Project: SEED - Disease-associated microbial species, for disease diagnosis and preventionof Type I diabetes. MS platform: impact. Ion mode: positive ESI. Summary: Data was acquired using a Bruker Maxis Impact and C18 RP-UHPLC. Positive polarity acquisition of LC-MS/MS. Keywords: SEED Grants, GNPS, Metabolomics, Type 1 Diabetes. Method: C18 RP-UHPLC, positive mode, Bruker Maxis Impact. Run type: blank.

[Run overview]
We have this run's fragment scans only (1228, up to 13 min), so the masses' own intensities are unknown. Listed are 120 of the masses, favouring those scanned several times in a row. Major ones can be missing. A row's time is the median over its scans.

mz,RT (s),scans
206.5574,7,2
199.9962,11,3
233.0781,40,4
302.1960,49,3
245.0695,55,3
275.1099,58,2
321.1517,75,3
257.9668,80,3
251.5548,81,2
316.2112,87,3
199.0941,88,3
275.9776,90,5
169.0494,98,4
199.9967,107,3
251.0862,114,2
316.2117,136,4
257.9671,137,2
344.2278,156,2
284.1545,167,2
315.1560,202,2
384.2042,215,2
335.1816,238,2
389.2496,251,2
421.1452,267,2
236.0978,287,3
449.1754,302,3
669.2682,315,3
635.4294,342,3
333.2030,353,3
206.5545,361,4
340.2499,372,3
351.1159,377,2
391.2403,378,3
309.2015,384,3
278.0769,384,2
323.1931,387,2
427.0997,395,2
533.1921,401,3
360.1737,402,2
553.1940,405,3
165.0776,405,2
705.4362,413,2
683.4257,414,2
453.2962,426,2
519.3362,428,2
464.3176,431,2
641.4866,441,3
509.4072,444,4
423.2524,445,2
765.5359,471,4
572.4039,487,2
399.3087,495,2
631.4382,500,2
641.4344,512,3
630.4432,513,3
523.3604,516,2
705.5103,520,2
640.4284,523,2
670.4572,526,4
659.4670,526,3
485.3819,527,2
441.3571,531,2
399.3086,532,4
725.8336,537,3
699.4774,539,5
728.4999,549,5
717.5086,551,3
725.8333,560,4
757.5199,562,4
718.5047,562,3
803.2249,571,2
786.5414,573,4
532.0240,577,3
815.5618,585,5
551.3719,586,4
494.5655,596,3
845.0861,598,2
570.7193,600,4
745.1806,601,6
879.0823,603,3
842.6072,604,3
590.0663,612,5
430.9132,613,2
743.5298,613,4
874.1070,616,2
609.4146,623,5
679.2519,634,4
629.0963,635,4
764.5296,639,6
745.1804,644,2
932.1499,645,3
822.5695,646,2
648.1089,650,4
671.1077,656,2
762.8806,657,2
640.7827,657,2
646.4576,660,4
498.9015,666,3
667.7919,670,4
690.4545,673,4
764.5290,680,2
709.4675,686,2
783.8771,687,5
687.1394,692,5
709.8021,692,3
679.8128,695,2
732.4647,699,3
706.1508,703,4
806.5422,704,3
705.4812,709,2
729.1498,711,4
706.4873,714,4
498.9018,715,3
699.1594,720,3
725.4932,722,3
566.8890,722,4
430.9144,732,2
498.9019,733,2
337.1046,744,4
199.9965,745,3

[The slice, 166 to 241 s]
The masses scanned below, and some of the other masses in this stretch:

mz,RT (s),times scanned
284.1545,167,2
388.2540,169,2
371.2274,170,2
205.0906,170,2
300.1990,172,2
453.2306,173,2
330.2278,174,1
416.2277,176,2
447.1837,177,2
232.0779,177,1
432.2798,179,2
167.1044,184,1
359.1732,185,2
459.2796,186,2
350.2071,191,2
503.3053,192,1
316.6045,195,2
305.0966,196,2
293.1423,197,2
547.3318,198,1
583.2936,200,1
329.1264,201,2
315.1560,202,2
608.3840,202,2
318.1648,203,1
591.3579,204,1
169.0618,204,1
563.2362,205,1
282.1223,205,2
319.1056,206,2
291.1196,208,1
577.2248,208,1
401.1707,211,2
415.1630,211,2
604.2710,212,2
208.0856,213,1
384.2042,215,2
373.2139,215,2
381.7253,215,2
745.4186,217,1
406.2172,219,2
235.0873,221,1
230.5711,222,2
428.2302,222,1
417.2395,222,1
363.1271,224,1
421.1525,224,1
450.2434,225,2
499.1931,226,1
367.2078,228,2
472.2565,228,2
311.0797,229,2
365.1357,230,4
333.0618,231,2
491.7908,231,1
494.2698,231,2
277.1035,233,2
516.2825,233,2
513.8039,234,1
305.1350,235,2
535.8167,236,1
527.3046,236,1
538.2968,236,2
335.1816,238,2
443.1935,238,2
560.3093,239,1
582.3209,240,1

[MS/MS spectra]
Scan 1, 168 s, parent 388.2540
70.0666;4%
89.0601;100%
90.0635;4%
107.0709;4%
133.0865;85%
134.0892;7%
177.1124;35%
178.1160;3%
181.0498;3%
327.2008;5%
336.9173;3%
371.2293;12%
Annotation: [M+NH4]+ of C16H34O9, probably Octaethylene glycol, OCCOCCOCCOCCOCCOCCOCCOCCO. Estimated probability 0.88.
Annotated peaks: m/z 371.2293 C16H35O9+ (NH3 lost) | m/z 327.2008 C14H31O8+ (piece *OCCOCCOCCOCCOCCOCCOCCO) | m/z 177.1124 C8H17O4+ (piece *CCOCCOCCOCCO) | m/z 133.0865 C6H13O3+ (piece *CCOCCOCCO) | m/z 89.0601 C4H9O2+ (piece *CCOCCO)
Ranked candidates for C16H34O9 [M+NH4]+: Octaethylene glycol, OCCOCCOCCOCCOCCOCCOCCOCCO: 0.88 | none of these: 0.12

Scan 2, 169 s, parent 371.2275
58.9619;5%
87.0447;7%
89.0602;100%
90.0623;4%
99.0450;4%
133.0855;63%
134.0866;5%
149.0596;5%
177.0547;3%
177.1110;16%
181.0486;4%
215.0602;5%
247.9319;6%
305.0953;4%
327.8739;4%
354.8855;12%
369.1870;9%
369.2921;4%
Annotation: Comes out with scan 1, and together they fit one molecule, C16H34O9, as [M+NH4]+ there and [M+H]+ here. [M+H]+ of C16H34O9, probably Octaethylene glycol, OCCOCCOCCOCCOCCOCCOCCOCCO. Estimated probability 0.88. Likely class: Organooxygen compounds.
Annotated peaks: m/z 181.0486 C9H9O4+ | m/z 177.1110 C8H17O4+ (piece *CCOCCOCCOCCO) | m/z 149.0596 C9H9O2+ | m/z 133.0855 C6H13O3+ (piece *CCOCCOCCO) | m/z 89.0602 C4H9O2+ (piece *CCOCCO) | m/z 87.0447 C4H7O2+
Ranked candidates for C16H34O9 [M+H]+: Octaethylene glycol, OCCOCCOCCOCCOCCOCCOCCOCCO: 0.88 | none of these: 0.12

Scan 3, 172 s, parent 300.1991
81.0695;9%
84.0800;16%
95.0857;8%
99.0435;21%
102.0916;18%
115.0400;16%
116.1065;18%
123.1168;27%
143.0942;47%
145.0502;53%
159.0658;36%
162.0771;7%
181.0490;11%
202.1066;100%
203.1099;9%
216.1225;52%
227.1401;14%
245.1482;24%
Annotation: Best ion formula, uncertain: C12H30NO7+. The call may need more than this one scan. Estimated probability 0.55.
Annotated peaks: m/z 216.1225 C10H18NO4+ | m/z 202.1066 C9H16NO4+ | m/z 162.0771 C6H12NO4+ | m/z 159.0658 C7H11O4+ | m/z 145.0502 C6H9O4+ | m/z 123.1168 C9H15+ | m/z 115.0400 C5H7O3+ | m/z 99.0435 C5H7O2+ | m/z 95.0857 C7H11+ | m/z 81.0695 C6H9+

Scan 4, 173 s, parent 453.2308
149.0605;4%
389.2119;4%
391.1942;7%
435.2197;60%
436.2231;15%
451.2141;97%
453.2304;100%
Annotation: Mass differences fit H2O to 435.2197. Formula candidates: C27H33O6+ 0.76; C25H30FN4O3+ 0.18. Under C27H33O6+: peaks explained: 435.2197 C27H31O5+, 391.1942 C25H27O4+, 389.2119 C26H29O3+. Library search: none.

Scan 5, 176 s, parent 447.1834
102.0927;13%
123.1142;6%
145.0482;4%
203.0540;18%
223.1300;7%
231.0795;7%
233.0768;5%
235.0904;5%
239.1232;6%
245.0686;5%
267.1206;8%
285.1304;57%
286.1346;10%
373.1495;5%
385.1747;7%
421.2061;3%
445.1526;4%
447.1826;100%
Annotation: Mass differences fit C6H10O5 to 285.1304, C6H12O6 to 267.1206. No confident formula. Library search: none.

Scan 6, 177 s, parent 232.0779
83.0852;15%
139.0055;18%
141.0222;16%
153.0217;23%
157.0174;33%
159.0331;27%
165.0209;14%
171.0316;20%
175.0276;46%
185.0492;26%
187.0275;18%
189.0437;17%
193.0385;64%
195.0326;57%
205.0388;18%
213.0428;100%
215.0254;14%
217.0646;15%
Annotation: No confident formula. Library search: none.

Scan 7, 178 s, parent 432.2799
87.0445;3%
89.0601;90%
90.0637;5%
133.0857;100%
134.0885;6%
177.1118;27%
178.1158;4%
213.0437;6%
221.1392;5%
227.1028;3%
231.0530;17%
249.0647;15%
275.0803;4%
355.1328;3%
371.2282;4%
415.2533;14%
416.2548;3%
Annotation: [M+NH4]+ of C18H38O10, probably Nonaethylene glycol, OCCOCCOCCOCCOCCOCCOCCOCCOCCO. Estimated probability 0.85.
Annotated peaks: m/z 415.2533 C18H39O10+ (NH3 lost) | m/z 371.2282 C16H35O9+ (piece *OCCOCCOCCOCCOCCOCCOCCOCCO) | m/z 221.1392 C10H21O5+ (piece *CCOCCOCCOCCOCCO) | m/z 177.1118 C8H17O4+ (piece *CCOCCOCCOCCO) | m/z 133.0857 C6H13O3+ (piece *CCOCCOCCO) | m/z 89.0601 C4H9O2+ (piece *CCOCCO)
Ranked candidates for C18H38O10 [M+NH4]+: Nonaethylene glycol, OCCOCCOCCOCCOCCOCCOCCOCCOCCO: 0.85 | none of these: 0.15

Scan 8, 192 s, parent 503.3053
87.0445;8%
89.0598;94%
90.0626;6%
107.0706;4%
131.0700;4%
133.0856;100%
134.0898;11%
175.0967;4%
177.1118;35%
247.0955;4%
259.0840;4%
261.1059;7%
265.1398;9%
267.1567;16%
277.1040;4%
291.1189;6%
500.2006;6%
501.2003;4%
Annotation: Tentative: undecaethylene glycol (C22H46O12, [M+H]+), OCCOCCOCCOCCOCCOCCOCCOCCOCCOCCOCCO, or a close isomer.
Annotated peaks: m/z 177.1118 C8H17O4+ | m/z 175.0967 C8H15O4+ | m/z 133.0856 C6H13O3+ | m/z 131.0700 C6H11O3+ | m/z 107.0706 C4H11O3+ | m/z 89.0598 C4H9O2+ | m/z 87.0445 C4H7O2+

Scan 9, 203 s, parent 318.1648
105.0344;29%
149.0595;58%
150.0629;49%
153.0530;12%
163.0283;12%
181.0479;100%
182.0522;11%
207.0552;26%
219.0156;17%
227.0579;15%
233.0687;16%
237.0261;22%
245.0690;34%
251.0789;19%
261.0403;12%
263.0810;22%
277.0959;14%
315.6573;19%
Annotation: Best ion formula, uncertain: C13H24N3O6+. The call may need more than this one scan. Much of the strong signal is not assigned to this ion.

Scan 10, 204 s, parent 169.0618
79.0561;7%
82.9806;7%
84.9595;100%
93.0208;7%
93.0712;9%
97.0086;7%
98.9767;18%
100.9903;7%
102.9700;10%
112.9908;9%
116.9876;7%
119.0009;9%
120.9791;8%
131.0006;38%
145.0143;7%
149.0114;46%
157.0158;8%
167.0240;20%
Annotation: Low-mass fragments fit 93.0712 C7H9+. No confident formula. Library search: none.

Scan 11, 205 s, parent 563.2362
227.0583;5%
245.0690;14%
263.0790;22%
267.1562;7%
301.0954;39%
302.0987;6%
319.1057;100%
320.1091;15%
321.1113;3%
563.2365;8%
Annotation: Formula candidates: C29H36N2NaO8+ 0.09. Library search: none.

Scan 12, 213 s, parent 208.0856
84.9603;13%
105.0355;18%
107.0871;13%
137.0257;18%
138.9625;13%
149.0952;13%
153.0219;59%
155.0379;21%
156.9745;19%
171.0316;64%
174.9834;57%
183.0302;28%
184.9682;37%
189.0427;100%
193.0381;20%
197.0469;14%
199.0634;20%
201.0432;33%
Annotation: No confident formula. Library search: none.

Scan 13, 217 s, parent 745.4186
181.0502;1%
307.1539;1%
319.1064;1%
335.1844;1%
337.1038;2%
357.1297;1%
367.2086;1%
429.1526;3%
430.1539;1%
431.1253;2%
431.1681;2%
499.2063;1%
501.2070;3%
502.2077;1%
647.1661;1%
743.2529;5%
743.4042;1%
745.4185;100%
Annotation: The ion is C32H66NaO17+. This ion alone may not settle the call.

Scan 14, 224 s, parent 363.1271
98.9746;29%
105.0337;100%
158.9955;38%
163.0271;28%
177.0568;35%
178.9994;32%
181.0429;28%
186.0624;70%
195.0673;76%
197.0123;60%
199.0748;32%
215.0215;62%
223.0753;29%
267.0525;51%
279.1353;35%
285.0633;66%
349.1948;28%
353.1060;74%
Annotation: Reads as calcium adduct ion (CaC18H27O3S+). Estimated probability 0.61.

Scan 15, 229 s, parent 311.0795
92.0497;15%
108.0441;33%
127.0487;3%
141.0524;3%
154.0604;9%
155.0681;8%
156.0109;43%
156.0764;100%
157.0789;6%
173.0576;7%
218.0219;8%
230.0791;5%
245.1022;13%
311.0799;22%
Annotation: The ion is C12H15N4O4S+. Estimated probability 1.00.
Annotated peaks: m/z 311.0799 precursor | m/z 245.1022 C12H13N4O2+ (H2O2S lost) | m/z 173.0576 C6H9N2O4+ | m/z 156.0764 C6H10N3O2+ | m/z 156.0109 C6H6NO2S+ | m/z 154.0604 C6H8N3O2+ | m/z 108.0441 C6H6NO+ | m/z 92.0497 C6H6N+

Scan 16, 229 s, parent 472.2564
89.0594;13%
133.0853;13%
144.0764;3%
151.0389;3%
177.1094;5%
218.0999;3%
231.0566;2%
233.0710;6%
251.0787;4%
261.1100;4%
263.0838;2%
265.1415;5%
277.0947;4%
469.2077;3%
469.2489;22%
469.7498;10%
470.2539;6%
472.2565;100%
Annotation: Low-mass fragments fit 89.0594 C4H9O2+. Often a marker: 89.0594 (polyethylene glycol unit); isomers are possible. No confident formula. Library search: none.

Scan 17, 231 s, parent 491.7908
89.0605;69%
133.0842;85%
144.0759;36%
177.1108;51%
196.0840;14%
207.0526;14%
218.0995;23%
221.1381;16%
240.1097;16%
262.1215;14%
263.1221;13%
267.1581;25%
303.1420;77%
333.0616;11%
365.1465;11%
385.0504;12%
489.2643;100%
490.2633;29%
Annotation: Low-mass fragments fit 89.0605 C4H9O2+. Often a marker: 89.0605 (polyethylene glycol unit); isomers are possible. No confident formula. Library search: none.

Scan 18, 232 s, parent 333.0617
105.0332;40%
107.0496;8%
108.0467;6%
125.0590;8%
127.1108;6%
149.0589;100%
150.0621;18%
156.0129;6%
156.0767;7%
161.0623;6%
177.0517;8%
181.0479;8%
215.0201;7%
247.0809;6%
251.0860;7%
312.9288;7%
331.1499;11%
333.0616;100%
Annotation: [M+Na]+ of C12H14N4O4S; a weak lead is Sulfadimethoxine, COc1cc(NS(=O)(=O)c2ccc(N)cc2)nc(OC)n1 or something close to it. This scan alone may not settle the call. Estimated probability 0.69.
Annotated peaks: m/z 333.0616 precursor | m/z 177.0517 C8H10NaO3+ | m/z 156.0129 C6H6NO2S+ | m/z 107.0496 C7H7O+ | m/z 105.0332 C7H5O+
Ranked candidates for C12H14N4O4S [M+Na]+: Sulfadimethoxine, COc1cc(NS(=O)(=O)c2ccc(N)cc2)nc(OC)n1: 0.23 | none of these: 0.77

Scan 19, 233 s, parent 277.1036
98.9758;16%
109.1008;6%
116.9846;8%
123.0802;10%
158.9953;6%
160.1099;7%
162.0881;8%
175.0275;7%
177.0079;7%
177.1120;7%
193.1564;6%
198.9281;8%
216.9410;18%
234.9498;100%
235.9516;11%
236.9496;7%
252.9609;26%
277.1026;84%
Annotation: Reads as inorganic or metal-containing ion. This scan alone may not settle the call. Estimated probability 0.78.

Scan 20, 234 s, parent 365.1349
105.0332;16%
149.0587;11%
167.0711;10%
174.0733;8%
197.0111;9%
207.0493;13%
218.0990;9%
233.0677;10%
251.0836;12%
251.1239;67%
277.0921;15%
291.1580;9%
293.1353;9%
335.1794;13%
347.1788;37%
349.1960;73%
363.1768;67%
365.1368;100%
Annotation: Best ion formula, uncertain: C20H22NaO5+. This ion alone may not settle the call.

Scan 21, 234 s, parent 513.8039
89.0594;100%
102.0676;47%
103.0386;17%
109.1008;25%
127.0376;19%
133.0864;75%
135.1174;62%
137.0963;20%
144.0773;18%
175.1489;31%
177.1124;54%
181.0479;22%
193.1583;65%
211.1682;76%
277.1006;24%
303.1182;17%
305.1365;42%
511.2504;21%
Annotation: Low-mass fragments fit 103.0386 C4H7O3+, 89.0594 C4H9O2+. Often a marker: 89.0594 (polyethylene glycol unit); isomers are possible. No confident formula. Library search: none.

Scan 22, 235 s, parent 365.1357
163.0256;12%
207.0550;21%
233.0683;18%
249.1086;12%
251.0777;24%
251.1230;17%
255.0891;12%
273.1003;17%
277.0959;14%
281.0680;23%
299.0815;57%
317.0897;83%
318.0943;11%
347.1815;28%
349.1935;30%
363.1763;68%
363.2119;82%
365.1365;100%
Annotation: Best ion formula, uncertain: C20H22NaO5+. This ion alone may not settle the call.

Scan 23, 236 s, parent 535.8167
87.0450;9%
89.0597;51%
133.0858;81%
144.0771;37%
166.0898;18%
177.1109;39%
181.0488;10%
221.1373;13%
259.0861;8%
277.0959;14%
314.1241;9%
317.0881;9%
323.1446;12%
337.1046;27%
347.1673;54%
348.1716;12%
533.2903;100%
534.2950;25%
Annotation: Low-mass fragments fit 89.0597 C4H9O2+, 87.0450 C4H7O2+. Often a marker: 89.0597 (polyethylene glycol unit); isomers are possible. No confident formula. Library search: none.

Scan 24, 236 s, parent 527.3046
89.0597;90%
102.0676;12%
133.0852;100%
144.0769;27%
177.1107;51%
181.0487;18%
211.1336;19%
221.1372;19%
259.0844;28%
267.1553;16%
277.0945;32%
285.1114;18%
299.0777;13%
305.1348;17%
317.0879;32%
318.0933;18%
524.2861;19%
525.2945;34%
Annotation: Low-mass fragments fit 89.0597 C4H9O2+. Often a marker: 89.0597 (polyethylene glycol unit); isomers are possible. No confident formula. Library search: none.

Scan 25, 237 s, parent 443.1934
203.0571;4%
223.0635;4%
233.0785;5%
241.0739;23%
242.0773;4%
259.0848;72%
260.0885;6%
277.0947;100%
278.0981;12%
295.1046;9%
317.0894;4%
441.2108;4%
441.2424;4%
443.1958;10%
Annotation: Formula candidates: C22H27N4O6+ 0.09. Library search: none.

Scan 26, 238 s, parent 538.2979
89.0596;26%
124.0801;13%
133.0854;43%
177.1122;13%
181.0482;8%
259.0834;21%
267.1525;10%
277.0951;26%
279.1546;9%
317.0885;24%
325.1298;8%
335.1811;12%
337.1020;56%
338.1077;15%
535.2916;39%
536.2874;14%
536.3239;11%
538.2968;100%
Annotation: Low-mass fragments fit 89.0596 C4H9O2+. Often a marker: 89.0596 (polyethylene glycol unit); isomers are possible. No confident formula. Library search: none.

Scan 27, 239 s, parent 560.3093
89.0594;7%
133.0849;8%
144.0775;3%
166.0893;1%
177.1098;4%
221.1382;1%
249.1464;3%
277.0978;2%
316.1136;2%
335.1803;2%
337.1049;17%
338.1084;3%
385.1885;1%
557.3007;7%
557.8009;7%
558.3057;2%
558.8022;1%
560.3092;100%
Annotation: Best ion formula, uncertain: C27H46NO11+. This scan alone may not settle the call.

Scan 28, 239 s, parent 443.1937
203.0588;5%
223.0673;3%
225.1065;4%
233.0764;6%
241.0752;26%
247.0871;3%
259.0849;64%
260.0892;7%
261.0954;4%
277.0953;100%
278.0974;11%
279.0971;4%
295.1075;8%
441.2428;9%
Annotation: Formula candidates: C22H27N4O6+ 0.11. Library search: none.

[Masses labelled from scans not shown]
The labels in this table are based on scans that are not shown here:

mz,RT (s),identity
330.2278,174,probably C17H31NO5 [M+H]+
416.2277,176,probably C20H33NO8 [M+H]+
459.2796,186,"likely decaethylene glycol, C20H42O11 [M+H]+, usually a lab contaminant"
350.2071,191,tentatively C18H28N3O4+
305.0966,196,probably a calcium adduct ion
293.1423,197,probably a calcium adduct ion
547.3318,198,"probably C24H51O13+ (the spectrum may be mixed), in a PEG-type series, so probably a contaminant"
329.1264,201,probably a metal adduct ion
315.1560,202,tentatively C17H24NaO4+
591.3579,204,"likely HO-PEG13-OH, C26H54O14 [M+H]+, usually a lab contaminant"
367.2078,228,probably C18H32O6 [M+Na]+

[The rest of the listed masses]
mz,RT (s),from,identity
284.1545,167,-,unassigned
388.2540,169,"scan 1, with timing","probably [M+NH4]+ of the molecule that gives 371.2274 (likely Octaethylene glycol), usually a lab contaminant"
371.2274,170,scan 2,"likely Octaethylene glycol, C16H34O9 [M+H]+, usually a lab contaminant"
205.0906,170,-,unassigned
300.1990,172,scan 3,tentatively C12H30NO7+
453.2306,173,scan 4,unassigned
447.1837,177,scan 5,unassigned
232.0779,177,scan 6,unassigned
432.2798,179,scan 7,"likely Nonaethylene glycol, C18H38O10 [M+NH4]+, usually a lab contaminant"
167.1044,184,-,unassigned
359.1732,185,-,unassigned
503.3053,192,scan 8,"tentatively undecaethylene glycol or an isomer, C22H46O12 [M+H]+, usually a lab contaminant"
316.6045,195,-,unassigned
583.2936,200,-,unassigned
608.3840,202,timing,"probably [M+NH4]+ of the molecule that gives 591.3579 (likely HO-PEG13-OH), usually a lab contaminant"
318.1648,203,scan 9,tentatively C13H24N3O6+ (the spectrum may be mixed)
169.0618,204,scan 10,unassigned
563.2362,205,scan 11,unassigned
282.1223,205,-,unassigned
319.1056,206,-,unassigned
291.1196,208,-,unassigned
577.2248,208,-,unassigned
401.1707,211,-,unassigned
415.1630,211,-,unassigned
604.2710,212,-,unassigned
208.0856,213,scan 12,unassigned
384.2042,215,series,"probably a PEG-type polymer or detergent, one of a series 44.026 Da apart in neutral mass"
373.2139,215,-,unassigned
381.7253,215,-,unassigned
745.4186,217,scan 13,probably C32H66NaO17+
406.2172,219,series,"probably a PEG-type polymer or detergent, one of a series 44.026 Da apart in neutral mass"
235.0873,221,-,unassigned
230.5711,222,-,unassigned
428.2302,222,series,"probably a PEG-type polymer or detergent, one of a series 44.026 Da apart in neutral mass"
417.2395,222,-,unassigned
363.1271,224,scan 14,probably a calcium adduct ion
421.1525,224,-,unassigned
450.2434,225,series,"probably a PEG-type polymer or detergent, one of a series 44.026 Da apart in neutral mass"
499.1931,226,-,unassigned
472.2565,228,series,"probably a PEG-type polymer or detergent, one of a series 44.026 Da apart in neutral mass"
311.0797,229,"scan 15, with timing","probably [M+H]+ of the molecule that gives 333.0618 (tentatively Sulfadimethoxine or an isomer), often an added standard"
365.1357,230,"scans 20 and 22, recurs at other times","tentatively C20H22NaO5+ (perhaps background, or a peak's tail)"
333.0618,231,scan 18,"tentatively Sulfadimethoxine or an isomer, C12H14N4O4S [M+Na]+, often an added standard"
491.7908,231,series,"probably a PEG-type polymer or detergent, one of a series 44.026 Da apart in neutral mass"
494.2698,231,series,"probably a PEG-type polymer or detergent, one of a series 44.026 Da apart in neutral mass"
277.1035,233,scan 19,probably an inorganic or metal-containing ion
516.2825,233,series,"probably a PEG-type polymer or detergent, one of a series 44.026 Da apart in neutral mass"
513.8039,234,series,"probably a PEG-type polymer or detergent, one of a series 44.026 Da apart in neutral mass"
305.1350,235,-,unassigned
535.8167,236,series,"probably a PEG-type polymer or detergent, one of a series 44.026 Da apart in neutral mass"
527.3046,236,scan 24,unassigned
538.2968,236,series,"probably a PEG-type polymer or detergent, one of a series 44.026 Da apart in neutral mass"
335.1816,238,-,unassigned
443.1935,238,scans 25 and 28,unassigned
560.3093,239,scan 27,"tentatively C27H46NO11+, in a PEG-type series, so probably a contaminant"
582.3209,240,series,"probably a PEG-type polymer or detergent, one of a series 44.026 Da apart in neutral mass"

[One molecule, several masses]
- At 170 s, 2 masses probably come from one molecule, likely Octaethylene glycol (C16H34O9), usually a lab contaminant: 371.2274 [M+H]+ and 388.2540 [M+NH4]+.
- At 204 s, 2 masses probably come from one molecule, likely HO-PEG13-OH (C26H54O14), usually a lab contaminant: 591.3579 [M+H]+ and 608.3840 [M+NH4]+.
- At 231 s, 2 masses probably come from one molecule, tentatively Sulfadimethoxine or an isomer (C12H14N4O4S), often an added standard: 333.0618 [M+Na]+ and 311.0797 [M+H]+.